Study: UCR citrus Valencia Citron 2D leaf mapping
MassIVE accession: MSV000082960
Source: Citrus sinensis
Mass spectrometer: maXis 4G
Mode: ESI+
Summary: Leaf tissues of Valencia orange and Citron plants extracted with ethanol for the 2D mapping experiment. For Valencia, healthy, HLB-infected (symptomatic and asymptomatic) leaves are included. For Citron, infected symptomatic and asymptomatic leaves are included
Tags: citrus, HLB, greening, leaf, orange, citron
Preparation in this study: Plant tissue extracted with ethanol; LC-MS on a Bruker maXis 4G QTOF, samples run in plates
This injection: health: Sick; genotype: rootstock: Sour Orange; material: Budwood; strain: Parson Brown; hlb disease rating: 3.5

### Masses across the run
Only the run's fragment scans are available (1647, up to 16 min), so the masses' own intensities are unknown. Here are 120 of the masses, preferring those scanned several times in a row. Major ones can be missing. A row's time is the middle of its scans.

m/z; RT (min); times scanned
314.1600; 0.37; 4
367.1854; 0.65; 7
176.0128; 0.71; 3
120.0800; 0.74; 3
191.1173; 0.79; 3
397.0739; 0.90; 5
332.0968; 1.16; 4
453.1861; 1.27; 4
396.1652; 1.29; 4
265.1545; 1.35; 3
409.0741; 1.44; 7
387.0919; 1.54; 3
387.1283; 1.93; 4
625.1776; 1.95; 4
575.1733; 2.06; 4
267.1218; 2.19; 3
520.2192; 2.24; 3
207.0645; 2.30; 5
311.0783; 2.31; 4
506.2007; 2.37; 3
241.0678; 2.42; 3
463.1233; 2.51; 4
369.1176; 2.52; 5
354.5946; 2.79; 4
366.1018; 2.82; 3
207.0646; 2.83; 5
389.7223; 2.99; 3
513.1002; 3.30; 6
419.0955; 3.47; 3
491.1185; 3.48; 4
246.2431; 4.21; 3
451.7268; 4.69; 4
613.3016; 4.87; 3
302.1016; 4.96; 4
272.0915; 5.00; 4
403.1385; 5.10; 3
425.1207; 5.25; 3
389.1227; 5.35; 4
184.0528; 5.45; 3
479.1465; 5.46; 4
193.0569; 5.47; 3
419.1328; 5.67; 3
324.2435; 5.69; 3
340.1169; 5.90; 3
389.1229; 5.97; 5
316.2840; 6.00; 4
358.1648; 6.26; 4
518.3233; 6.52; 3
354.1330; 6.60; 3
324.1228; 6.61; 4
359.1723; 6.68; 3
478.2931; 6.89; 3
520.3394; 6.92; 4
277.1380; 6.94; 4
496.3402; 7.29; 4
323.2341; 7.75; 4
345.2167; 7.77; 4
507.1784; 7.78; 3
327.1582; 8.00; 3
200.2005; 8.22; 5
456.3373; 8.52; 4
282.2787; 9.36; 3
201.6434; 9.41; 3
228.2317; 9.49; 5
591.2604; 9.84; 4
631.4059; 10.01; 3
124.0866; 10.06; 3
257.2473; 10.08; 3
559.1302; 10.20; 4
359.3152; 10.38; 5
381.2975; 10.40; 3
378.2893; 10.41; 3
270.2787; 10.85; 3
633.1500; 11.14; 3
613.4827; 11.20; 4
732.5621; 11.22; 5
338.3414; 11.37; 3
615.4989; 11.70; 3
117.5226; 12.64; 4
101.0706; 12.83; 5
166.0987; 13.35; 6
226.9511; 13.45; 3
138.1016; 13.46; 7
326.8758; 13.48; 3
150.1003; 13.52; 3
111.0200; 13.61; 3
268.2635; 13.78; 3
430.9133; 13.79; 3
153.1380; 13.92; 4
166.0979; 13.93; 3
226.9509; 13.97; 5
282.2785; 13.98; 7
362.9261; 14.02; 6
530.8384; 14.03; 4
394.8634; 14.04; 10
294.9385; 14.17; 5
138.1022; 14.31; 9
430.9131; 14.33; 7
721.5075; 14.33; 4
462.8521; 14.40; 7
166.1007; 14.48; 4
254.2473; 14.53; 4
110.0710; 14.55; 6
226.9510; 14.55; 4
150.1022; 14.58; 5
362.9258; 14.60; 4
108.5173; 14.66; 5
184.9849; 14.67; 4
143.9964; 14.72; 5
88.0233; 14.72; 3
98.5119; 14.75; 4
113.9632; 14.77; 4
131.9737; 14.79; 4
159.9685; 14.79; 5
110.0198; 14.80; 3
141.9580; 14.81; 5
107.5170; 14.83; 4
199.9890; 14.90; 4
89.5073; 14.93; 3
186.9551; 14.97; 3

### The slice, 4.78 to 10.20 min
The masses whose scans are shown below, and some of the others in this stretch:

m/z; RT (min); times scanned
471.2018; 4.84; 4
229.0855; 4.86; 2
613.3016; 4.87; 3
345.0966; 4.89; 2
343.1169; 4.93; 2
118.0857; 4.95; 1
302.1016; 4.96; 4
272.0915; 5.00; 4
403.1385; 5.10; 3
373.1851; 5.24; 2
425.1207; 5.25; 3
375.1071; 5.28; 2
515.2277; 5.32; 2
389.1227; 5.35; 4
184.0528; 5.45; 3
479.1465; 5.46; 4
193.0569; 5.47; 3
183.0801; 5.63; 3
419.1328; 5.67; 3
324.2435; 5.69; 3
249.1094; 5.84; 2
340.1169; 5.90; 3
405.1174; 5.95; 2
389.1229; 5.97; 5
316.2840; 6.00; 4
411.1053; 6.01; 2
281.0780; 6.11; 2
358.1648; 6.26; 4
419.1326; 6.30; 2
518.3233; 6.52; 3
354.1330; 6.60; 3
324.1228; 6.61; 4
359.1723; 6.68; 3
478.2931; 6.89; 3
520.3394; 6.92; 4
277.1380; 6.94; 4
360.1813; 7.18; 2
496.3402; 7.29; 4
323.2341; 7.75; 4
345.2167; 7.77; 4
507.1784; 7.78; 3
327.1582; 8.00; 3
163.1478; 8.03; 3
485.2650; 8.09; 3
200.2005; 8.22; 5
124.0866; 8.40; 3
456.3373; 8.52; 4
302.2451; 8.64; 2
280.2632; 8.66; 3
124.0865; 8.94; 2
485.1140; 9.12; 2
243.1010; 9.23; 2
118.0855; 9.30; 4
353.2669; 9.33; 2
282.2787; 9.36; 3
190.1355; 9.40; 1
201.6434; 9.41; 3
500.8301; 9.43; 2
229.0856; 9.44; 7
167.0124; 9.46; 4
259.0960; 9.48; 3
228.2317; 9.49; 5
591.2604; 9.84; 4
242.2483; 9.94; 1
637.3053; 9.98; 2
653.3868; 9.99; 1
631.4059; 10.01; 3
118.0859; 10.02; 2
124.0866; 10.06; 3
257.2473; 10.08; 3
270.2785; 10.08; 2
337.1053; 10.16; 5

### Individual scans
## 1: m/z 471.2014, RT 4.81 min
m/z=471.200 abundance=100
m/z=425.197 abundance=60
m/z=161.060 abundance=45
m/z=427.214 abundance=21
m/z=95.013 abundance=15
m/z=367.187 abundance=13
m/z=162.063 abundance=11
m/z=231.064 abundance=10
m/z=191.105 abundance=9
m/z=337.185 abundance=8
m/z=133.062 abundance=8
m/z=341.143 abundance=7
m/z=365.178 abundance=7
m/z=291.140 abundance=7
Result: [M+H]+ of C26H30O8; probably Limonin, CC1(C)OC2CC(=O)OCC23C1CC(=O)C1(C)C3CCC2(C)C(c3ccoc3)OC(=O)C3OC321 or a near isomer.
Peaks: 95.013 C5H3O2+; 161.060 C10H9O2+; 191.105 C12H15O2+; 231.064 C13H11O4+; 291.140 C20H19O2+ loss of C6H12O6; 367.187 C23H27O4+ loss of C3H4O4; 425.197 C25H29O6+ loss of CH2O2; 427.214 C25H31O6+ loss of CO2; 471.200 C26H31O8+ precursor
Chance of each structure for C26H30O8 [M+H]+: Limonin, CC1(C)OC2CC(=O)OCC23C1CC(=O)C1(C)C3CCC2(C)C(c3ccoc3)OC(=O)C3OC321 34%; CC12COC3C1C(C)(C=CC(=O)O2)C1CCC2(C)C(c4ccoc4)OC(=O)C4OC42C1(C)C3O 16%; CC1(C)OC2CC(=O)OCC23C1CC(=O)C1(C)C3CCC2(C)C(c3ccco3)OC(=O)C3OC321 7%; CC1(O)CC2CC(=O)OCC23C1CC(=O)C1(C)C3CCC2(C)C(c3ccoc3)OC(=O)C3OC321 5%; CC1(C)OC2CCC(=O)OC23C1CC(=O)C1(C)C3CCC2(C)C(c3ccoc3)OC(=O)C3OC321 4%; something else 34%

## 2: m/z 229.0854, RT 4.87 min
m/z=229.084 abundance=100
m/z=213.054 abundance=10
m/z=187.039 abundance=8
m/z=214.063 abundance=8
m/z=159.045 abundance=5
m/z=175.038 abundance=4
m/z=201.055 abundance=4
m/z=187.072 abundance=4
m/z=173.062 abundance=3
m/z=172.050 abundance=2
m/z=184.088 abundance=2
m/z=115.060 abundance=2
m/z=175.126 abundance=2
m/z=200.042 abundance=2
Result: Ion C14H13O3+, likely [M+H]+ of C14H12O3; structure open. Likely class: Coumarins and derivatives. A better scan would help confirm this.
Peaks: 159.045 C10H7O2+ loss of C4H6O; 175.038 C10H7O3+ loss of C4H6; 187.039 C11H7O3+ loss of C3H6; 201.055 C12H9O3+ loss of C2H4; 213.054 C13H9O3+ loss of CH4; 229.084 C14H13O3+ precursor
Chance of each structure for C14H12O3 [M+H]+: Seselin, CC1(C)C=Cc2c(ccc3ccc(=O)oc23)O1 8%; angenomalin, C=C(C)C1Cc2c(ccc3ccc(=O)oc23)O1 7%; something else 85%

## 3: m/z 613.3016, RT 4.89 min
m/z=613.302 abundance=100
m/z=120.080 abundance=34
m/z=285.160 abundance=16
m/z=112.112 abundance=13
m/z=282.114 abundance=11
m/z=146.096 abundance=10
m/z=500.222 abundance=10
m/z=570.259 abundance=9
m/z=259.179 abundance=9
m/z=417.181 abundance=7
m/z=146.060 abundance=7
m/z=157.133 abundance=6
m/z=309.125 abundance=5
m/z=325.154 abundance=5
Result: Ion C35H41N4O6+, likely [M+H]+ of C35H40N4O6; structure open.
Peaks: 112.112 C7H14N+; 120.080 C8H10N+; 146.060 C9H8NO+; 146.096 C10H12N+; 157.133 C8H17N2O+; 259.179 C16H23N2O+; 282.114 C17H16NO3+; 285.160 C17H21N2O2+; 325.154 C19H21N2O3+; 570.259 C33H36N3O6+ loss of C2H5N; 613.302 C35H41N4O6+ precursor

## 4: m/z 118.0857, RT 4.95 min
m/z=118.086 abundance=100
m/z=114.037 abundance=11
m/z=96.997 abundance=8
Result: The ion is C5H12NO2+. A better scan would help confirm this.

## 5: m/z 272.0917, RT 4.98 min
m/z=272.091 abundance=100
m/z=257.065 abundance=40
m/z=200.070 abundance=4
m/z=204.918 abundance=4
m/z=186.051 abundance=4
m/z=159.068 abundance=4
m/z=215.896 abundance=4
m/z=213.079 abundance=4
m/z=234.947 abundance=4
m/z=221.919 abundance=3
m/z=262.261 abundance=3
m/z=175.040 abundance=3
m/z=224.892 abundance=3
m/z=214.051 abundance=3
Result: Ion C15H14NO4+, likely [M+H]+ of C15H13NO4; structure open.

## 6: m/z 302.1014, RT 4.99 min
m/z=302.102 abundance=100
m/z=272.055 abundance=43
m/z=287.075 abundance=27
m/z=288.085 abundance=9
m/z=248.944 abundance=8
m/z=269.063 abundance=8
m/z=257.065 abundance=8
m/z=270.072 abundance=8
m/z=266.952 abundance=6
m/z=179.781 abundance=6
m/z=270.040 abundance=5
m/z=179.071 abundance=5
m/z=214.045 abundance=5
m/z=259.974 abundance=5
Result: The ion is C16H16NO5+. A better scan would help confirm this.

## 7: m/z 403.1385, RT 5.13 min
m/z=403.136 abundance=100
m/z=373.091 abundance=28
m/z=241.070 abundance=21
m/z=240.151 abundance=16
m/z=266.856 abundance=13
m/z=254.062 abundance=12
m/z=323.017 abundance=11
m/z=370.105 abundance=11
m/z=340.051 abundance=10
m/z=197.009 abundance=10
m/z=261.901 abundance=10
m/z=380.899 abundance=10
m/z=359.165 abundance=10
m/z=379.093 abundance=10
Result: Best ion formula, uncertain: C21H23O8+.

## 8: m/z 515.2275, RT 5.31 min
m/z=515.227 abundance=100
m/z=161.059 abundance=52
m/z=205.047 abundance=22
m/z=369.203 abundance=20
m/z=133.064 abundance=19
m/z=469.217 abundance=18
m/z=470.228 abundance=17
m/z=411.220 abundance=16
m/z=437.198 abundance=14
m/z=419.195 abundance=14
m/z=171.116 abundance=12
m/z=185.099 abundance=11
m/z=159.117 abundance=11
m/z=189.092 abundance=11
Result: Best ion formula, uncertain: C28H35O9+.

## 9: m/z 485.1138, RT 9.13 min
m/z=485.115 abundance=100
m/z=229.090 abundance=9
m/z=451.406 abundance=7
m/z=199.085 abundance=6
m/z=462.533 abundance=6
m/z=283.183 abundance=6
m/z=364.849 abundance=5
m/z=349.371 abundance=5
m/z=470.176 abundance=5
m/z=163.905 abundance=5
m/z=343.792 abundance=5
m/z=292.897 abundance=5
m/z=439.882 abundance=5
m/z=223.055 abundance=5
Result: Best ion formula, uncertain: C23H21F3N2NaO3S+. This ion alone may not settle the call.

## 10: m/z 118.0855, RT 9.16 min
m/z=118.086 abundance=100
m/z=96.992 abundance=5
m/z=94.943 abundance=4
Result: The ion is C5H12NO2+. A better scan would help confirm this.

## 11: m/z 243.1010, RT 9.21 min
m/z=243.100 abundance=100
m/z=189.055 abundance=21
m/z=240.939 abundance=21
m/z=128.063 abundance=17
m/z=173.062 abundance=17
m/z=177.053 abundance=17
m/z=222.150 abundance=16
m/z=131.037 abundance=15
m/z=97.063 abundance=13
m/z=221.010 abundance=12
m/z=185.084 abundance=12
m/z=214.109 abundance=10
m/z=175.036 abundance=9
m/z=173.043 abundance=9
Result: Best ion formula, uncertain: C15H15O3+.

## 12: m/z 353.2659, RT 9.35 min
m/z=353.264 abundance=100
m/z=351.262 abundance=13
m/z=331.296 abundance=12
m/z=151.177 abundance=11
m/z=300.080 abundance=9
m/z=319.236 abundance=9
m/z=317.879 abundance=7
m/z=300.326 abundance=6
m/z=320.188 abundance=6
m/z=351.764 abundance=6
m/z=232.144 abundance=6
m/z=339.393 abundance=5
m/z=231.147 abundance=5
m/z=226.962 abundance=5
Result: The ion is C19H38NaO4+. This ion alone may not settle the call.

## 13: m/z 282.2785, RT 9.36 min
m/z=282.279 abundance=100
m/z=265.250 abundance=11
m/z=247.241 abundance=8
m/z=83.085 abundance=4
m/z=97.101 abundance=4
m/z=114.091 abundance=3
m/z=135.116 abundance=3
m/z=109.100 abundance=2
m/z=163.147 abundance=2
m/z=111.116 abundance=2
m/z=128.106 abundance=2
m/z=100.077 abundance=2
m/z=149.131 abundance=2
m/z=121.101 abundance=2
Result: A weak lead: FA 18:1 amide, C18H35NO, [M+H]+.
Peaks: 83.085 C6H11+ loss of C12H25NO; 97.101 C7H13+ loss of C11H23NO; 100.077 C5H10NO+ loss of C13H26; 109.100 C8H13+ loss of C10H23NO; 111.116 C8H15+ loss of C10H21NO; 114.091 C6H12NO+ loss of C12H24; 121.101 C9H13+; 128.106 C7H14NO+ loss of C11H22; 135.116 C10H15+; 149.131 C11H17+; 247.241 C18H31+ loss of H2O + NH3; 265.250 C18H33O+ loss of NH3; 282.279 C18H36NO+ precursor

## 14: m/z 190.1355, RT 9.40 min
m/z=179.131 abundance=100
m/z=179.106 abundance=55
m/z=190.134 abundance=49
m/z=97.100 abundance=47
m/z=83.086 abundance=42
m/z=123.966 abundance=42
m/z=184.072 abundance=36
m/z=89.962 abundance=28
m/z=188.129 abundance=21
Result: Low-mass fragments fit 97.100 C7H13+, 83.086 C6H11+.

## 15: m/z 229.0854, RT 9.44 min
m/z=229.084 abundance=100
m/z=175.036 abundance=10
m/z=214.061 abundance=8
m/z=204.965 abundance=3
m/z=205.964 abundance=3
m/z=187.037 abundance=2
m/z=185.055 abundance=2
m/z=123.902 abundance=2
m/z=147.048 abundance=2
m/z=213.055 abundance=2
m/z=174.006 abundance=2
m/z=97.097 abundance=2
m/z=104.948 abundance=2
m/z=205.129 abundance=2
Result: Losses from the precursor: C3H6 to 187.037.

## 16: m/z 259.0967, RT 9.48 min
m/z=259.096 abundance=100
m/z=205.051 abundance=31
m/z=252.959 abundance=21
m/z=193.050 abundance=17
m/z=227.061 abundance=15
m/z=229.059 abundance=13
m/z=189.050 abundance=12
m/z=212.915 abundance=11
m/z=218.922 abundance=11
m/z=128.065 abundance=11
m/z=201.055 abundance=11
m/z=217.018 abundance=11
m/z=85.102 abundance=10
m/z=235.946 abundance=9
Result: Best ion formula, uncertain: C15H15O4+.

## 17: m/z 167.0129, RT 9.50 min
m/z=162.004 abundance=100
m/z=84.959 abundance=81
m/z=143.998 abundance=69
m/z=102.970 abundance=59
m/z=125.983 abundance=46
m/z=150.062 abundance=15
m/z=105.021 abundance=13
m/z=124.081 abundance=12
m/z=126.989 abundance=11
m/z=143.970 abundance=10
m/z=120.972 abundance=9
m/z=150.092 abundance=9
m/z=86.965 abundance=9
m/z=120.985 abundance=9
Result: Likely calcium adduct ion: CaC5H7N2O2+.

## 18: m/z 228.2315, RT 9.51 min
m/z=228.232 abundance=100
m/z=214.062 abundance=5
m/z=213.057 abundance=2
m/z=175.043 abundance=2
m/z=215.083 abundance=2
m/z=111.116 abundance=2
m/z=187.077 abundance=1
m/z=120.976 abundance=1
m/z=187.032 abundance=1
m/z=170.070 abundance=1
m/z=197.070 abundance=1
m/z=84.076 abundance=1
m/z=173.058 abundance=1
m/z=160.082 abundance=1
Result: Best ion formula, uncertain: C14H30NO+. A better scan would help confirm this.

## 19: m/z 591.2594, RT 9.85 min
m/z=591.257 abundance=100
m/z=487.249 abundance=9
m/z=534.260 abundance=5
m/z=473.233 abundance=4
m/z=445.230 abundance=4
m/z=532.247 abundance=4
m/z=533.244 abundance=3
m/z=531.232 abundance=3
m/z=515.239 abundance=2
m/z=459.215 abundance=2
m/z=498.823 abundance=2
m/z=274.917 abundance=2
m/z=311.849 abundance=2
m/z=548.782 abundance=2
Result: Losses from the precursor: C5H8O4 to 459.215.

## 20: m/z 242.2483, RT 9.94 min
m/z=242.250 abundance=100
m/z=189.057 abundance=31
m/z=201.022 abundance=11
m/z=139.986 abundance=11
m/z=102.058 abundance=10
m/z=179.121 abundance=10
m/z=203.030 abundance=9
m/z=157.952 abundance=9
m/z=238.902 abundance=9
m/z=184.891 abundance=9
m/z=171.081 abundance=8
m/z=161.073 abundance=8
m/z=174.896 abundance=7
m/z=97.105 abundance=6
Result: Best ion formula, uncertain: C15H32NO+. A better scan would help confirm this.

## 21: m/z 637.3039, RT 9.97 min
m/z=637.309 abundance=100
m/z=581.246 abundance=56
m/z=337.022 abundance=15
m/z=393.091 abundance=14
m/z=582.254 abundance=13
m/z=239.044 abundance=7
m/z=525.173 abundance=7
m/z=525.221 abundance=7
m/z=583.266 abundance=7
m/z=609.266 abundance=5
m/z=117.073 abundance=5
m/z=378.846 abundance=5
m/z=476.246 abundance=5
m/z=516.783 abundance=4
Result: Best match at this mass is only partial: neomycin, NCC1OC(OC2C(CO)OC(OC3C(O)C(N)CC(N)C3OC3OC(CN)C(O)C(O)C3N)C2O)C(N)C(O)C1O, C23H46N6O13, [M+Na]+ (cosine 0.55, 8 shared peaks).

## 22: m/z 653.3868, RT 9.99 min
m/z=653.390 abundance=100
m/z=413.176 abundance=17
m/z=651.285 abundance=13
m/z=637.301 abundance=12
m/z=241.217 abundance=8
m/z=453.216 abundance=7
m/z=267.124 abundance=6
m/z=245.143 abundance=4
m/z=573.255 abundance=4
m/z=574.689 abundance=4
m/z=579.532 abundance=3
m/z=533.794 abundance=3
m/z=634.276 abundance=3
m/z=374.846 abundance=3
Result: The ion is C33H58NaO11+. A better scan would help confirm this.

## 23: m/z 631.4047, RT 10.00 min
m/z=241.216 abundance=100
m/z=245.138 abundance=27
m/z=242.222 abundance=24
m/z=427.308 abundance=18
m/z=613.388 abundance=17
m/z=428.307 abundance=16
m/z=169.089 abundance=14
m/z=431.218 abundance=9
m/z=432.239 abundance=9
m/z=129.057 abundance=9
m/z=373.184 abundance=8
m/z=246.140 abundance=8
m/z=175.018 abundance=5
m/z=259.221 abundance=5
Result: Ion C33H59O11+, likely [M+H]+ of C33H58O11; structure open. This ion alone may not settle the call.
Peaks: 241.216 C15H29O2+; 245.138 C12H21O5+; 373.184 C18H29O8+; 427.308 C24H43O6+; 613.388 C33H57O10+ loss of H2O

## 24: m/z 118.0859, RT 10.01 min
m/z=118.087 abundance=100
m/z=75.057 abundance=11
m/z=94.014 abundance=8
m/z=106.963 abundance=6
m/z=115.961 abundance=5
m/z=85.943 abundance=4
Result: Best ion formula, uncertain: C5H12NO2+.

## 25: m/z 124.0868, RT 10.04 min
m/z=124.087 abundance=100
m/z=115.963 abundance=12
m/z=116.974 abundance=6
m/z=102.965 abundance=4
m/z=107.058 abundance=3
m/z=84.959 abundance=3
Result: Best ion formula, uncertain: C6H10N3+. A better scan would help confirm this.

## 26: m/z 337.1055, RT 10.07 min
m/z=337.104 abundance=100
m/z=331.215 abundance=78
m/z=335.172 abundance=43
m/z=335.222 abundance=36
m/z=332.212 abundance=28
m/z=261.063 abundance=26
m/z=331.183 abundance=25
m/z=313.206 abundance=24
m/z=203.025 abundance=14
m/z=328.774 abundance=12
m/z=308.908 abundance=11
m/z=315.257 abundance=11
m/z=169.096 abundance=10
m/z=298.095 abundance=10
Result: No annotation.

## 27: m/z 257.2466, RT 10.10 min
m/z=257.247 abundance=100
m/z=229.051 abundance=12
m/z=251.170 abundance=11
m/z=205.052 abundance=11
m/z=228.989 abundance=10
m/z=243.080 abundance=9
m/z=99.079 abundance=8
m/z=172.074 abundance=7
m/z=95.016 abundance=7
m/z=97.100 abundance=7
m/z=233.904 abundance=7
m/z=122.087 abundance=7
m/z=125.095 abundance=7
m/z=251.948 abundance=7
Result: The ion is C16H33O2+. A better scan would help confirm this.

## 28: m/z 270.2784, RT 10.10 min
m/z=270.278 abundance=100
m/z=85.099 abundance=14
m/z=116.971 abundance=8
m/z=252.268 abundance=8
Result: Ion C17H36NO+, likely [M+H]+ of C17H35NO; structure open.

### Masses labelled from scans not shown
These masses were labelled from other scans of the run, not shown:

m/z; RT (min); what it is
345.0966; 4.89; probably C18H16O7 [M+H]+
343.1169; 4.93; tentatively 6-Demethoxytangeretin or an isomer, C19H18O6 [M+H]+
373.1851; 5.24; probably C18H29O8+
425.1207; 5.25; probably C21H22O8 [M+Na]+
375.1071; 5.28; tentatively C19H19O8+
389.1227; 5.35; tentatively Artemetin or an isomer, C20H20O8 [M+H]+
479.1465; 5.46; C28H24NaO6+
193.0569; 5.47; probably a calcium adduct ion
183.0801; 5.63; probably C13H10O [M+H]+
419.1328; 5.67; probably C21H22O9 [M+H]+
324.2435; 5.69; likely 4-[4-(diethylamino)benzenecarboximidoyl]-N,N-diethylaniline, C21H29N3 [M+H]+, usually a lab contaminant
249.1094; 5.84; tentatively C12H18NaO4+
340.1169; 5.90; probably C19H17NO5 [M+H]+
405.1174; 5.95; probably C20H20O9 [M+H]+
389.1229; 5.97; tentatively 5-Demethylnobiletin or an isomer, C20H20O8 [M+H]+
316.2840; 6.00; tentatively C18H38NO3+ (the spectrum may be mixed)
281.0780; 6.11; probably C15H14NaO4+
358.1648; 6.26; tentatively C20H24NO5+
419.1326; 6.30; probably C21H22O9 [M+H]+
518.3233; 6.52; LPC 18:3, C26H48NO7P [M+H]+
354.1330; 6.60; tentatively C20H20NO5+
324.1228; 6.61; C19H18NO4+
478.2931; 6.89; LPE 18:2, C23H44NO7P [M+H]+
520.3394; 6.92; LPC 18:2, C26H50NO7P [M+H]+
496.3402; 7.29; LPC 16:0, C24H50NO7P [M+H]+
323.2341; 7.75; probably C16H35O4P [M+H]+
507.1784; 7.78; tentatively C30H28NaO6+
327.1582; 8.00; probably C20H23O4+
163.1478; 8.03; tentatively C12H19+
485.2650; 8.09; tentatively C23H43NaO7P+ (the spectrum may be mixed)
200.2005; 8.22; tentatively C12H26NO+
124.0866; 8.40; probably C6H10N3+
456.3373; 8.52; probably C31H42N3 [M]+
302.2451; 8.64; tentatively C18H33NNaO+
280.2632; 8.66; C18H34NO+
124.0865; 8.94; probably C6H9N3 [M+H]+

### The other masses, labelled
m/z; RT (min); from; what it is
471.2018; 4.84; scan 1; likely Limonin or an isomer, C26H30O8 [M+H]+
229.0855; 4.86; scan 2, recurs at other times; probably C14H12O3 [M+H]+ (perhaps background, or a peak's tail)
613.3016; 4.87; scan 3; probably C35H40N4O6 [M+H]+
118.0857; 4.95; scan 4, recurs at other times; probably C5H12NO2+ (perhaps background, or a peak's tail)
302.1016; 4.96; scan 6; probably C16H16NO5+
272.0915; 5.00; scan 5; probably C15H13NO4 [M+H]+
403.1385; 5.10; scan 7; tentatively C21H23O8+
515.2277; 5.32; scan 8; tentatively C28H35O9+
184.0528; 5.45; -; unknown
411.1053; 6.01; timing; probably [M+Na]+ of the molecule that gives 389.1229 (tentatively 5-Demethylnobiletin or an isomer)
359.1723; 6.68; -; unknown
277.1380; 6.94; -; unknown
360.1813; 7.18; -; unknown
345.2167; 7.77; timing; probably [M+Na]+ of the molecule that gives 323.2341 (C16H35O4P)
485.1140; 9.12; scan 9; tentatively C23H21F3N2NaO3S+
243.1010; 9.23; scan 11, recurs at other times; tentatively C15H15O3+ (perhaps background, or a peak's tail)
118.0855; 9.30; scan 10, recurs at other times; probably C5H12NO2+ (perhaps background, or a peak's tail)
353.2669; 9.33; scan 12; probably C19H38NaO4+
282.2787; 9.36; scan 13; tentatively FA 18:1 amide, C18H35NO [M+H]+, usually a lab contaminant
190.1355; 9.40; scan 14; unknown
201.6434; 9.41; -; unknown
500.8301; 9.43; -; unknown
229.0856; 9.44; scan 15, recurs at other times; unknown (perhaps background, or a peak's tail)
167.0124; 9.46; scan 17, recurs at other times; probably a calcium adduct ion (perhaps background, or a peak's tail)
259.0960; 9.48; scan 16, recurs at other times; tentatively C15H15O4+ (perhaps background, or a peak's tail)
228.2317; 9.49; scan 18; tentatively C14H30NO+
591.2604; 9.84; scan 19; unknown
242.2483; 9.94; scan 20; tentatively C15H32NO+
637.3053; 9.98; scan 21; unknown
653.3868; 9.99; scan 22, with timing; probably [M+Na]+ of the molecule that gives 631.4059 (C33H58O11)
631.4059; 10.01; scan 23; probably C33H58O11 [M+H]+
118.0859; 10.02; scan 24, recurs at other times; tentatively C5H12NO2+ (perhaps background, or a peak's tail)
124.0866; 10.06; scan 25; tentatively C6H10N3+
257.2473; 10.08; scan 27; probably C16H33O2+
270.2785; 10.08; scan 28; probably C17H35NO [M+H]+
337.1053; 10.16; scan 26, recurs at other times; unknown (perhaps background, or a peak's tail)

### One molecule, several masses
- At 5.97 min, 2 masses probably come from one molecule, tentatively 5-Demethylnobiletin or an isomer (C20H20O8): 389.1229 [M+H]+ and 411.1053 [M+Na]+.
- At 7.75 min, 2 masses probably come from one molecule, C16H35O4P: 323.2341 [M+H]+ and 345.2167 [M+Na]+.
- At 10.01 min, 2 masses probably come from one molecule, C33H58O11: 631.4059 [M+H]+ and 653.3868 [M+Na]+.